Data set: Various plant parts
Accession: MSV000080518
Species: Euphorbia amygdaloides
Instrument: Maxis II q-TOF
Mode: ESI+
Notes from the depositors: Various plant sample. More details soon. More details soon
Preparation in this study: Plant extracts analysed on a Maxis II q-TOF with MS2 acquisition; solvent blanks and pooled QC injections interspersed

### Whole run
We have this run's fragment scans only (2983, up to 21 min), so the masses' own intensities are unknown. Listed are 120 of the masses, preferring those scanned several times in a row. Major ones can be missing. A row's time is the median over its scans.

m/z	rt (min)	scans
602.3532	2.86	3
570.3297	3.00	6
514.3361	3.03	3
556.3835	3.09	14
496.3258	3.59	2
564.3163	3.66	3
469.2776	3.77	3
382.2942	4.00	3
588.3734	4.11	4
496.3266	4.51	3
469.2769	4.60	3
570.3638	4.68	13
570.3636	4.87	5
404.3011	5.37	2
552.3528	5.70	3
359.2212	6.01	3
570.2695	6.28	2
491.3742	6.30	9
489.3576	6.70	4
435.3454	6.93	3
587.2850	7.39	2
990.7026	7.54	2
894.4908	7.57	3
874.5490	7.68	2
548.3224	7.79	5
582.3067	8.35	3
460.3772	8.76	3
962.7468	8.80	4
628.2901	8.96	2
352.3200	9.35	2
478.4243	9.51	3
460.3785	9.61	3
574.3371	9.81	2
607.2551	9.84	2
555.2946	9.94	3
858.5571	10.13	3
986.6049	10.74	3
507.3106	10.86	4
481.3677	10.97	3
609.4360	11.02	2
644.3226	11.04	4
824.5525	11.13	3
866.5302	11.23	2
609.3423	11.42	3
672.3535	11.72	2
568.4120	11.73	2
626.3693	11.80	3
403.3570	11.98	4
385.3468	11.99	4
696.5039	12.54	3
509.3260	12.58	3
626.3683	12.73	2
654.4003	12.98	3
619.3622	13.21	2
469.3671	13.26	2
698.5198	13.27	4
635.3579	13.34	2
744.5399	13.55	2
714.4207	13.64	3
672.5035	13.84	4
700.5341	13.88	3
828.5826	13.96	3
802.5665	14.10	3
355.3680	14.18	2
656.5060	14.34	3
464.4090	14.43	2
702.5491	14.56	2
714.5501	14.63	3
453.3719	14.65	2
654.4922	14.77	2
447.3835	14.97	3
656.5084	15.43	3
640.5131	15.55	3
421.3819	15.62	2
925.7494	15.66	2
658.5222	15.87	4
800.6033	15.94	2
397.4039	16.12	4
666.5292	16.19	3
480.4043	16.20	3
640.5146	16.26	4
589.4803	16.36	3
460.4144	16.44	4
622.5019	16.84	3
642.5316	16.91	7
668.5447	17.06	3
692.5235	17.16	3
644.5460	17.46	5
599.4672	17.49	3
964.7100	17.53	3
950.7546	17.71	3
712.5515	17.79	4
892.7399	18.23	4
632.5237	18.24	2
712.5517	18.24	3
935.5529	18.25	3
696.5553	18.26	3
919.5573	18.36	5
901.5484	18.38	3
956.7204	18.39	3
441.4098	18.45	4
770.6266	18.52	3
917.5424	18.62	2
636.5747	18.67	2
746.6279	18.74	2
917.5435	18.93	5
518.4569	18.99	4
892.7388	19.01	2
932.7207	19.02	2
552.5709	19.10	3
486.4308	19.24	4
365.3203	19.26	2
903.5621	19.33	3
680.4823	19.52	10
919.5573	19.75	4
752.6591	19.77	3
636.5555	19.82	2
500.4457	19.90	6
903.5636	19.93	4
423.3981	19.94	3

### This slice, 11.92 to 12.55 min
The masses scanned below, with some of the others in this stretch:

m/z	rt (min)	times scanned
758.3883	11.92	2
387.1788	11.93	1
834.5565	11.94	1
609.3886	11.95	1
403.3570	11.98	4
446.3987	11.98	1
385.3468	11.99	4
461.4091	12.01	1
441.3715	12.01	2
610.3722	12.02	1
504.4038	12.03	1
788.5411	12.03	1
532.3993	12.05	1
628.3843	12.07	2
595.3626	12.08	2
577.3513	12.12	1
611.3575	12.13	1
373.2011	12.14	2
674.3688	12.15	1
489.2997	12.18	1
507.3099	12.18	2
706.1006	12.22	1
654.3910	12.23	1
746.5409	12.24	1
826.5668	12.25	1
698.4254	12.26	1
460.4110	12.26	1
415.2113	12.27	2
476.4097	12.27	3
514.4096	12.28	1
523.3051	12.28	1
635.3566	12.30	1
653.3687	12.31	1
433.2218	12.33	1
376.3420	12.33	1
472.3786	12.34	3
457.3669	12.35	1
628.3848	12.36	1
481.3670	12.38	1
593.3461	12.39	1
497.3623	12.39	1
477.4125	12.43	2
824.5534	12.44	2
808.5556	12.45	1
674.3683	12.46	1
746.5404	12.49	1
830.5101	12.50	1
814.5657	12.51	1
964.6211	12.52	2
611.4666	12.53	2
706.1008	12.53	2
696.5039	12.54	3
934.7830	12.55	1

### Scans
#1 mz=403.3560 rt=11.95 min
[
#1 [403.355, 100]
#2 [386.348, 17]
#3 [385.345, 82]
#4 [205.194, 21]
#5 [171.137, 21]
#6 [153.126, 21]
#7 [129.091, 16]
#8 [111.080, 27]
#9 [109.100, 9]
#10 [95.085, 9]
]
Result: The ion is C27H47O2+.
Peaks:
- 95.085 C7H11+
- 109.100 C8H13+
- 111.080 C7H11O+
- 129.091 C7H13O2+
- 153.126 C10H17O+
- 171.137 C10H19O2+
- 205.194 C15H25+
- 385.345 C27H45O+
- 403.355 C27H47O2+ (precursor)

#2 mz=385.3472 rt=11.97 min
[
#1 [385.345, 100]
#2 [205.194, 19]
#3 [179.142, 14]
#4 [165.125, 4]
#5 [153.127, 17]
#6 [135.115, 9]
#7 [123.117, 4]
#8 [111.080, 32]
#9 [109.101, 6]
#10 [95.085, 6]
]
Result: Tentative composition C27H45O+.
Peaks:
- 95.085 C7H11+
- 109.101 C8H13+
- 111.080 C7H11O+
- 123.117 C9H15+
- 153.127 C10H17O+
- 179.142 C12H19O+
- 205.194 C15H25+
- 385.345 C27H45O+ (precursor)

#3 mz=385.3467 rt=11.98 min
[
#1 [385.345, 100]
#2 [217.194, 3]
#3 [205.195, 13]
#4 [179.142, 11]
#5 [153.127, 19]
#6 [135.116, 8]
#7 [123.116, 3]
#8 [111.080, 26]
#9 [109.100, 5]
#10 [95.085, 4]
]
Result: Tentative composition C27H45O+.
Peaks:
- 95.085 C7H11+
- 109.100 C8H13+
- 111.080 C7H11O+
- 123.116 C9H15+
- 135.116 C10H15+
- 153.127 C10H17O+
- 179.142 C12H19O+
- 217.194 C16H25+
- 385.345 C27H45O+ (precursor)

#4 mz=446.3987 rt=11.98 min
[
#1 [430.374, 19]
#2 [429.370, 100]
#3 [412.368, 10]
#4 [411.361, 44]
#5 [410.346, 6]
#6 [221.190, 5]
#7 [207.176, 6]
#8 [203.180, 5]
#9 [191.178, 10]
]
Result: C29H52NO2+; most likely C29H48O2 as [M+NH4]+. No structure assigned.
Peaks:
- 191.178 C14H23+
- 411.361 C29H47O+
- 429.370 C29H49O2+

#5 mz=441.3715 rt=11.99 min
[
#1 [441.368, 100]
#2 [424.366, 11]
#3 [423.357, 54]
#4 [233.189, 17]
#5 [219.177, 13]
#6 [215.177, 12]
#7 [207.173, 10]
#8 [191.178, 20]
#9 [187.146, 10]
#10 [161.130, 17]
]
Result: The ion is C30H49O2+. This scan alone may not settle the call.

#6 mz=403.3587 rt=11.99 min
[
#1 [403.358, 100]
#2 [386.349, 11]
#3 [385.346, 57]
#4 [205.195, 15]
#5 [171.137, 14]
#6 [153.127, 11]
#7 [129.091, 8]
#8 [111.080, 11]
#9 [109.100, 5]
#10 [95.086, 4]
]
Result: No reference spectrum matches. No confident formula. Losses from the precursor: H2O to 385.346. Small ions: 171.137 C10H19O2+, 153.127 C10H17O+, 129.091 C7H13O2+, 111.080 C7H11O+, 109.100 C8H13+, 95.086 C7H11+.

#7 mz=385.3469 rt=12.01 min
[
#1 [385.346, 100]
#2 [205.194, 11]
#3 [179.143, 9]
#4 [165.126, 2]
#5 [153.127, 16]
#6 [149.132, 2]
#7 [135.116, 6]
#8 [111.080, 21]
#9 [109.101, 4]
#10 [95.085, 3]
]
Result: Tentative composition C27H45O+.
Peaks:
- 95.085 C7H11+
- 109.101 C8H13+
- 111.080 C7H11O+
- 135.116 C10H15+
- 149.132 C11H17+
- 153.127 C10H17O+
- 165.126 C11H17O+
- 179.143 C12H19O+
- 205.194 C15H25+
- 385.346 C27H45O+ (precursor)

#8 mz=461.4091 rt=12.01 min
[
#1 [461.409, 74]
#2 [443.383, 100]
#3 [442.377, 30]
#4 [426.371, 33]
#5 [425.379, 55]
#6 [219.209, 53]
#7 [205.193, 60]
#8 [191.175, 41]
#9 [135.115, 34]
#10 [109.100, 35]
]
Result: Tentative composition C29H53N2O2+. Another ion of the same compound would help confirm this.

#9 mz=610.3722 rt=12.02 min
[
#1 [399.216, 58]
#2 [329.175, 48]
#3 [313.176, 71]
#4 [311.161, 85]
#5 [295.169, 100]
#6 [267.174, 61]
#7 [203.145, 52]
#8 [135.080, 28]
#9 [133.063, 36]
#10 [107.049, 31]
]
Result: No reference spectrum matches. No confident formula. Small ions: 135.080 C9H11O+, 107.049 C7H7O+.

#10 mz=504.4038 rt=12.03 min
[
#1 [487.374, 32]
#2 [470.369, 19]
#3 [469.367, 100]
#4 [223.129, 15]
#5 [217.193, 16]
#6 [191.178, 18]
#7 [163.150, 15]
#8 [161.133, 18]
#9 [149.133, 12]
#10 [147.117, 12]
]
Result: The ion is C31H54NO4+. This scan alone may not settle the call.
Peaks:
- 191.178 C14H23+
- 217.193 C16H25+
- 469.367 C31H49O3+
- 487.374 C31H51O4+

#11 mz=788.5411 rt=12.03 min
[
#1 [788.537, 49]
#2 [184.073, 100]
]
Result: Tentative composition C42H79NO10P+. This spectrum alone may not be enough to confirm it.
Peaks:
- 184.073 C5H15NO4P+
- 788.537 C42H79NO10P+ (precursor)

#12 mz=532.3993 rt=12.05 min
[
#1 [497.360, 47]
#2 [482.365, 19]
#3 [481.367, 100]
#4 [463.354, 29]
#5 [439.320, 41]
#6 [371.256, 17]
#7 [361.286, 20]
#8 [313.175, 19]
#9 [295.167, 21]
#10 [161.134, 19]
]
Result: C32H54NO5+; most likely C32H50O5 as [M+NH4]+. No structure assigned.

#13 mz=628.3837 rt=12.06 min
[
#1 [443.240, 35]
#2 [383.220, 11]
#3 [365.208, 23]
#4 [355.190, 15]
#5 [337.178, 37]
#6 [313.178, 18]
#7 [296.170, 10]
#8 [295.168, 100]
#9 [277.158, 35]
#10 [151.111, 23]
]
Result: Tentative composition C36H54NO8+.
Peaks:
- 151.111 C10H15O+
- 277.158 C20H21O+
- 295.168 C20H23O2+
- 313.178 C20H25O3+
- 337.178 C22H25O3+
- 355.190 C22H27O4+
- 365.208 C24H29O3+
- 383.220 C24H31O4+
- 443.240 C26H35O6+

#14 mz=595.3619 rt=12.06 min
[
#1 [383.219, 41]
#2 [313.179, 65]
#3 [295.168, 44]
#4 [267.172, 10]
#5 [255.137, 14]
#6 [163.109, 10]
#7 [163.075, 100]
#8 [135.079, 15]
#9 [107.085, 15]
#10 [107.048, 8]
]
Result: Tentative composition C36H51O7+. Another ion of the same compound would help confirm this.
Peaks:
- 107.048 C7H7O+
- 107.085 C8H11+
- 135.079 C9H11O+
- 163.075 C10H11O2+
- 255.137 C17H19O2+
- 267.172 C19H23O+
- 295.168 C20H23O2+
- 313.179 C20H25O3+
- 383.219 C24H31O4+

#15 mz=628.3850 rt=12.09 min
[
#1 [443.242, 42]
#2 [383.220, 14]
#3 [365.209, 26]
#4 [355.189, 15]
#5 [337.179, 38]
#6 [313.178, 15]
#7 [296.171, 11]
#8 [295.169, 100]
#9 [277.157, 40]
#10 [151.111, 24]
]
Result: Tentative composition C36H54NO8+.
Peaks:
- 151.111 C10H15O+
- 277.157 C20H21O+
- 295.169 C20H23O2+
- 313.178 C20H25O3+
- 337.179 C22H25O3+
- 355.189 C22H27O4+
- 365.209 C24H29O3+
- 383.220 C24H31O4+
- 443.242 C26H35O6+

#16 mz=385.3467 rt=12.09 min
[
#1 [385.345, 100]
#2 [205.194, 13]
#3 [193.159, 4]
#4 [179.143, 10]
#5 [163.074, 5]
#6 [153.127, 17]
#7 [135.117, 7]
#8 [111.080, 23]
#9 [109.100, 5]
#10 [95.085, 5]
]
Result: Tentative composition C27H45O+.
Peaks:
- 95.085 C7H11+
- 109.100 C8H13+
- 111.080 C7H11O+
- 135.117 C10H15+
- 153.127 C10H17O+
- 179.143 C12H19O+
- 205.194 C15H25+
- 385.345 C27H45O+ (precursor)

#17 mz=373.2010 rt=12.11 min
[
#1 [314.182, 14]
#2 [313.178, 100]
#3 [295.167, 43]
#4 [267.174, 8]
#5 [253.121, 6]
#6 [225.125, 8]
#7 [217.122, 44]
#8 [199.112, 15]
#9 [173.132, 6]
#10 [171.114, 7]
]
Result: C22H29O5+; most likely C22H28O5 as [M+H]+. No structure assigned.
Peaks:
- 173.132 C13H17+
- 217.122 C14H17O2+
- 225.125 C16H17O+
- 253.121 C17H17O2+
- 295.167 C20H23O2+
- 313.178 C20H25O3+

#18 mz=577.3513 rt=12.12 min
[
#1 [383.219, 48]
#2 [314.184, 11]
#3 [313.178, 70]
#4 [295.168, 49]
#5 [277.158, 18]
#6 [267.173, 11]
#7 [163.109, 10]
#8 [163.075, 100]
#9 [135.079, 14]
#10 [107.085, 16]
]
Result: Tentative composition C36H49O6+.
Peaks:
- 107.085 C8H11+
- 135.079 C9H11O+
- 163.075 C10H11O2+
- 267.173 C19H23O+
- 277.158 C20H21O+
- 295.168 C20H23O2+
- 313.178 C20H25O3+
- 383.219 C24H31O4+

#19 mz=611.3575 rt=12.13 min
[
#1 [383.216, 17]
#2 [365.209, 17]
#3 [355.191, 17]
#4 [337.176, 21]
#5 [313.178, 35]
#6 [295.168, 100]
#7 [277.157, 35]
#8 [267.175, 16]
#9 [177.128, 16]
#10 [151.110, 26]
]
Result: Tentative composition C36H51O8+.
Peaks:
- 151.110 C10H15O+
- 277.157 C20H21O+
- 295.168 C20H23O2+
- 313.178 C20H25O3+
- 365.209 C24H29O3+

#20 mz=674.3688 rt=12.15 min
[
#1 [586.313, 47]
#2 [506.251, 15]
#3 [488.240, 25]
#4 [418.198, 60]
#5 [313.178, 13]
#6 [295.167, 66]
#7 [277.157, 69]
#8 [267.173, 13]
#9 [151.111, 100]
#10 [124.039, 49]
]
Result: Tentative composition C40H52NO8+.
Peaks:
- 151.111 C10H15O+
- 267.173 C19H23O+
- 277.157 C20H21O+
- 295.167 C20H23O2+
- 313.178 C20H25O3+
- 418.198 C26H28NO4+
- 488.240 C30H34NO5+
- 506.251 C30H36NO6+
- 586.313 C36H44NO6+

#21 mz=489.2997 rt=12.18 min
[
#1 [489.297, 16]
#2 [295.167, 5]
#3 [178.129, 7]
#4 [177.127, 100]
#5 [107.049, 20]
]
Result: Tentative composition C32H41O4+. Another ion of the same compound would help confirm this.
Peaks:
- 107.049 C7H7O+
- 177.127 C12H17O+
- 295.167 C20H23O2+
- 489.297 C32H41O4+ (precursor)

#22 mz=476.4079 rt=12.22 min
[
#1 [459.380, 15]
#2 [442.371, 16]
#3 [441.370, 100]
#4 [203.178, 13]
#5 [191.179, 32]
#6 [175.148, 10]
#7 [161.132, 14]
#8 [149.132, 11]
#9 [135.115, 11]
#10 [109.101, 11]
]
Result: C30H54NO3+; most likely C30H50O3 as [M+NH4]+. No structure assigned.
Peaks:
- 109.101 C8H13+
- 149.132 C11H17+
- 175.148 C13H19+
- 191.179 C14H23+
- 203.178 C15H23+
- 441.370 C30H49O2+
- 459.380 C30H51O3+

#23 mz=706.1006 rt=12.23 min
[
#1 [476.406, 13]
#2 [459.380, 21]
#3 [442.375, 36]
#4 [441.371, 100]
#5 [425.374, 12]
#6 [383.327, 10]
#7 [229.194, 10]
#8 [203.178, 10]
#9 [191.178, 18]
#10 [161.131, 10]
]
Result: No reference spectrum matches. No confident formula.

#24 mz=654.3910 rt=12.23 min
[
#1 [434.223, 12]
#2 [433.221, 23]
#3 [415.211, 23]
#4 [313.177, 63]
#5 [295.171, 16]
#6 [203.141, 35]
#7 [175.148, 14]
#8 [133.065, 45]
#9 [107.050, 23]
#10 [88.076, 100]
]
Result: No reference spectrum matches. No confident formula. Small ions: 88.076 C4H10NO+.

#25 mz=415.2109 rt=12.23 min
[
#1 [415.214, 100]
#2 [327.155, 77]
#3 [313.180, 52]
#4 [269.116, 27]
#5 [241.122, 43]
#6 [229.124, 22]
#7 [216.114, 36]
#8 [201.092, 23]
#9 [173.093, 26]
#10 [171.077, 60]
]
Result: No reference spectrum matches. No confident formula.

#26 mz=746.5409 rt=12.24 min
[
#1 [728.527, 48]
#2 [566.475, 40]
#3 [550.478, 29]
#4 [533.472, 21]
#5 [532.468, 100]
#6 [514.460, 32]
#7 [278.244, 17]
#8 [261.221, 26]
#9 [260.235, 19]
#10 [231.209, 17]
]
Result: C40H76NO11+; most likely C40H75NO11 as [M+H]+. No structure assigned.
Peaks:
- 231.209 C17H27+
- 260.235 C18H30N+
- 532.468 C34H62NO3+
- 550.478 C34H64NO4+
- 566.475 C34H64NO5+
- 728.527 C40H74NO10+

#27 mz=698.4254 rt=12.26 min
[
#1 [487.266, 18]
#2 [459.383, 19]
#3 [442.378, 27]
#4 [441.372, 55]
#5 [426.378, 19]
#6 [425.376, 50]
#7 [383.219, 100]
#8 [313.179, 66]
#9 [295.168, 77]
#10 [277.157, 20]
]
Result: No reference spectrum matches. No confident formula.

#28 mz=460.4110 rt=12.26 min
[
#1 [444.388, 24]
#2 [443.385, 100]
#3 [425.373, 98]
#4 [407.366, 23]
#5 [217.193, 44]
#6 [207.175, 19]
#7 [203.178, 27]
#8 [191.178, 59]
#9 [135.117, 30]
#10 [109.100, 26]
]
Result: C30H54NO2+; most likely C30H50O2 as [M+NH4]+. No structure assigned.
Peaks:
- 109.100 C8H13+
- 135.117 C10H15+
- 191.178 C14H23+
- 203.178 C15H23+
- 407.366 C30H47+
- 443.385 C30H51O2+

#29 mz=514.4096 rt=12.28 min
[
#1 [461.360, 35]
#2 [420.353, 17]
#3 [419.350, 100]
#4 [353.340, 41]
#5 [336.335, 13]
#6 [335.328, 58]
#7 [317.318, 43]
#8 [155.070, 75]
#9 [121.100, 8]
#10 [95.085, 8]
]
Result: C29H56NO6+; most likely C29H52O6 as [M+NH4]+. No structure assigned.
Peaks:
- 95.085 C7H11+
- 155.070 C8H11O3+
- 317.318 C23H41+
- 335.328 C23H43O+
- 353.340 C23H45O2+
- 419.350 C27H47O3+
- 461.360 C29H49O4+

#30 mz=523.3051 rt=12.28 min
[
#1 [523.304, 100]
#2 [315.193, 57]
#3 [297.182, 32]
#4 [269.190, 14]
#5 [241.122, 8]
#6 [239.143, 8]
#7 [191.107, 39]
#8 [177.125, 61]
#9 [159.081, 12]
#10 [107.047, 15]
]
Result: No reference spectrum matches. No confident formula.

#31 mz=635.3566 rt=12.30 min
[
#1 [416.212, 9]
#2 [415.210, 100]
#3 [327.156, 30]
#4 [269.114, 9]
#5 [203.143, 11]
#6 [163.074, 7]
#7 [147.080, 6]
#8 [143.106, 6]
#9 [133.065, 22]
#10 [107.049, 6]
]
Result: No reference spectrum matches. No confident formula. Small ions: 143.106 C8H15O2+, 107.049 C7H7O+.

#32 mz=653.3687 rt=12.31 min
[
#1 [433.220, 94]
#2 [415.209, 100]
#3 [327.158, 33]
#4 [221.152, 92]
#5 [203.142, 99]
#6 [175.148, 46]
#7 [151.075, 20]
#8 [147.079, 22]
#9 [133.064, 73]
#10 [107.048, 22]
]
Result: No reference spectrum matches. Formula candidates: C38H53O9+ 0.46. Small ions: 151.075 C9H11O2+, 107.048 C7H7O+.

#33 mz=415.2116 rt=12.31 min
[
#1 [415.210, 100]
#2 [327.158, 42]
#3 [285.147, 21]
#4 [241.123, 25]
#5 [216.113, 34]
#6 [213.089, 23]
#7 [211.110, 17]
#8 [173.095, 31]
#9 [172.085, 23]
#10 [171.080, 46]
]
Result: Tentative composition C24H31O6+.
Peaks:
- 171.080 C12H11O+
- 173.095 C12H13O+
- 211.110 C15H15O+
- 216.113 C14H16O2+•
- 285.147 C18H21O3+
- 327.158 C20H23O4+
- 415.210 C24H31O6+ (precursor)

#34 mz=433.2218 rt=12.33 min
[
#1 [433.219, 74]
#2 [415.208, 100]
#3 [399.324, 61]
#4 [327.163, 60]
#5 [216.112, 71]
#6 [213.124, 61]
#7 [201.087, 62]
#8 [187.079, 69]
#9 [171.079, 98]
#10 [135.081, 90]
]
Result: Tentative composition C24H33O7+. Another ion of the same compound would help confirm this.

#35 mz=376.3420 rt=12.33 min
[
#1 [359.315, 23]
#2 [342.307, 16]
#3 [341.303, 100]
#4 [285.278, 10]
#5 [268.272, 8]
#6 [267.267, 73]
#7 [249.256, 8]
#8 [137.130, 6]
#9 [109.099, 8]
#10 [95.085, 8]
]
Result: Probably MG 18:0, C21H42O4, as [M+NH4]+.
Peaks:
- 95.085 C7H11+
- 249.256 C18H33+
- 267.267 C18H35O+
- 285.278 C18H37O2+
- 341.303 C21H41O3+
- 359.315 C21H43O4+

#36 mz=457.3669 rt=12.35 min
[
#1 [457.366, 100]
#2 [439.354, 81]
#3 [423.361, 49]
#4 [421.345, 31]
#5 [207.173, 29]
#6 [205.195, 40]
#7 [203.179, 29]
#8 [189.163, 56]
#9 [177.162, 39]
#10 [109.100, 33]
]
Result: The ion is C30H49O3+.
Peaks:
- 109.100 C8H13+
- 177.162 C13H21+
- 189.163 C14H21+
- 203.179 C15H23+
- 207.173 C14H23O+
- 421.345 C30H45O+
- 439.354 C30H47O2+
- 457.366 C30H49O3+ (precursor)

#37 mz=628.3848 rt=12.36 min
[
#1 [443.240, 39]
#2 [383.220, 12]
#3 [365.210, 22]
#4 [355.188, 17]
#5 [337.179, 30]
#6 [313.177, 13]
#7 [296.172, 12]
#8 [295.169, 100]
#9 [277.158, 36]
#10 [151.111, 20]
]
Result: Tentative composition C36H54NO8+.
Peaks:
- 151.111 C10H15O+
- 277.158 C20H21O+
- 295.169 C20H23O2+
- 313.177 C20H25O3+
- 337.179 C22H25O3+
- 355.188 C22H27O4+
- 365.210 C24H29O3+
- 383.220 C24H31O4+
- 443.240 C26H35O6+

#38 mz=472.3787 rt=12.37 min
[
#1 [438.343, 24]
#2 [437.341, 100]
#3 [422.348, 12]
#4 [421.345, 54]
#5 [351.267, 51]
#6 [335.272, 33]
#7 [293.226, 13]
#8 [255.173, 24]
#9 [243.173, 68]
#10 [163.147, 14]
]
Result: C30H50NO3+; most likely C30H46O3 as [M+NH4]+. No structure assigned.
Peaks:
- 163.147 C12H19+
- 243.173 C17H23O+
- 255.173 C18H23O+
- 437.341 C30H45O2+

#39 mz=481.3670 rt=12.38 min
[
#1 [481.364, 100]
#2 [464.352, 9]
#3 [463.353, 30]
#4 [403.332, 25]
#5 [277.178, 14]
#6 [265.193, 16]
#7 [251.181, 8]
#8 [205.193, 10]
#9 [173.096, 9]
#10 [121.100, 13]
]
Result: The ion is C32H49O3+.
Peaks:
- 173.096 C12H13O+
- 205.193 C15H25+
- 265.193 C20H25+
- 277.178 C17H25O3+
- 403.332 C30H43+
- 463.353 C32H47O2+
- 481.364 C32H49O3+ (precursor)

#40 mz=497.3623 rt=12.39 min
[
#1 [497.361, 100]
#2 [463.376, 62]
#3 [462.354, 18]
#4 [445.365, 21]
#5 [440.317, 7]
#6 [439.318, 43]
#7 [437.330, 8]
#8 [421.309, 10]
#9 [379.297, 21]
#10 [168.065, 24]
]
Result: Tentative composition C32H49O4+.

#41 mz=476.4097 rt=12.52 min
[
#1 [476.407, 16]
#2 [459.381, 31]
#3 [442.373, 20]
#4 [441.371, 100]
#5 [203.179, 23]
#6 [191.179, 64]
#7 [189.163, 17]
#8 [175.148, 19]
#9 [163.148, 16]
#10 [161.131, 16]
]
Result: The ion is C30H54NO3+.
Peaks:
- 163.148 C12H19+
- 175.148 C13H19+
- 189.163 C14H21+
- 191.179 C14H23+
- 203.179 C15H23+
- 441.371 C30H49O2+
- 459.381 C30H51O3+
- 476.407 C30H54NO3+ (precursor)

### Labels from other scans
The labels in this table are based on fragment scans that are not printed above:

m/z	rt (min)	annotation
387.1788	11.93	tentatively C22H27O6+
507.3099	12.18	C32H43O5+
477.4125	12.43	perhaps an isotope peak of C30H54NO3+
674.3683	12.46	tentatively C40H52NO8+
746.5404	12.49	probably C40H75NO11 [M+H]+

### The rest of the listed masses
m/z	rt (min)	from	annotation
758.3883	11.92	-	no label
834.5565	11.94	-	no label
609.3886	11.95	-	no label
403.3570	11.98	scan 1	C27H47O2+
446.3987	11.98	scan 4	probably C29H48O2 [M+NH4]+
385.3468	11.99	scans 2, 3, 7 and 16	tentatively C27H45O+
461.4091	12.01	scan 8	tentatively C29H53N2O2+
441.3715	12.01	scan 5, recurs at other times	probably C30H49O2+ (perhaps background, or a peak's tail)
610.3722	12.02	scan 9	no label
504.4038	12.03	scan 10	probably C31H54NO4+
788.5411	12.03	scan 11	tentatively C42H79NO10P+
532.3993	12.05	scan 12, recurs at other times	probably C32H50O5 [M+NH4]+ (perhaps background, or a peak's tail)
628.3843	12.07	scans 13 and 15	tentatively C36H54NO8+
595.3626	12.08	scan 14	tentatively C36H51O7+
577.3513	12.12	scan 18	tentatively C36H49O6+
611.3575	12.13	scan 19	tentatively C36H51O8+
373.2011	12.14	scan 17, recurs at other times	probably C22H28O5 [M+H]+ (perhaps background, or a peak's tail)
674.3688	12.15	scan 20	tentatively C40H52NO8+
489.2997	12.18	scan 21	tentatively C32H41O4+
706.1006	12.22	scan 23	no label
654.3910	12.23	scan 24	no label
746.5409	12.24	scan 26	probably C40H75NO11 [M+H]+
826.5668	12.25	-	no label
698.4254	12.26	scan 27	no label
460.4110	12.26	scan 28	probably C30H50O2 [M+NH4]+
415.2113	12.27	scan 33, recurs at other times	tentatively C24H31O6+ (perhaps background, or a peak's tail)
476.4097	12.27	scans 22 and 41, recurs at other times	probably C30H50O3 [M+NH4]+ (perhaps background, or a peak's tail)
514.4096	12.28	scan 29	probably C29H52O6 [M+NH4]+
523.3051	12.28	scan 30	no label
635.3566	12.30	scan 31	no label
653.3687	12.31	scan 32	no label
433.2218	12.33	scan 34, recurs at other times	tentatively C24H33O7+ (perhaps background, or a peak's tail)
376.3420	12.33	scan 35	likely MG 18:0, C21H42O4 [M+NH4]+
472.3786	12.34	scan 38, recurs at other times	probably C30H46O3 [M+NH4]+ (perhaps background, or a peak's tail)
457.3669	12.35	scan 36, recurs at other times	C30H49O3+ (perhaps background, or a peak's tail)
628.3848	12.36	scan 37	tentatively C36H54NO8+
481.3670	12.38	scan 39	C32H49O3+
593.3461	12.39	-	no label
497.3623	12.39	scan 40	tentatively C32H49O4+
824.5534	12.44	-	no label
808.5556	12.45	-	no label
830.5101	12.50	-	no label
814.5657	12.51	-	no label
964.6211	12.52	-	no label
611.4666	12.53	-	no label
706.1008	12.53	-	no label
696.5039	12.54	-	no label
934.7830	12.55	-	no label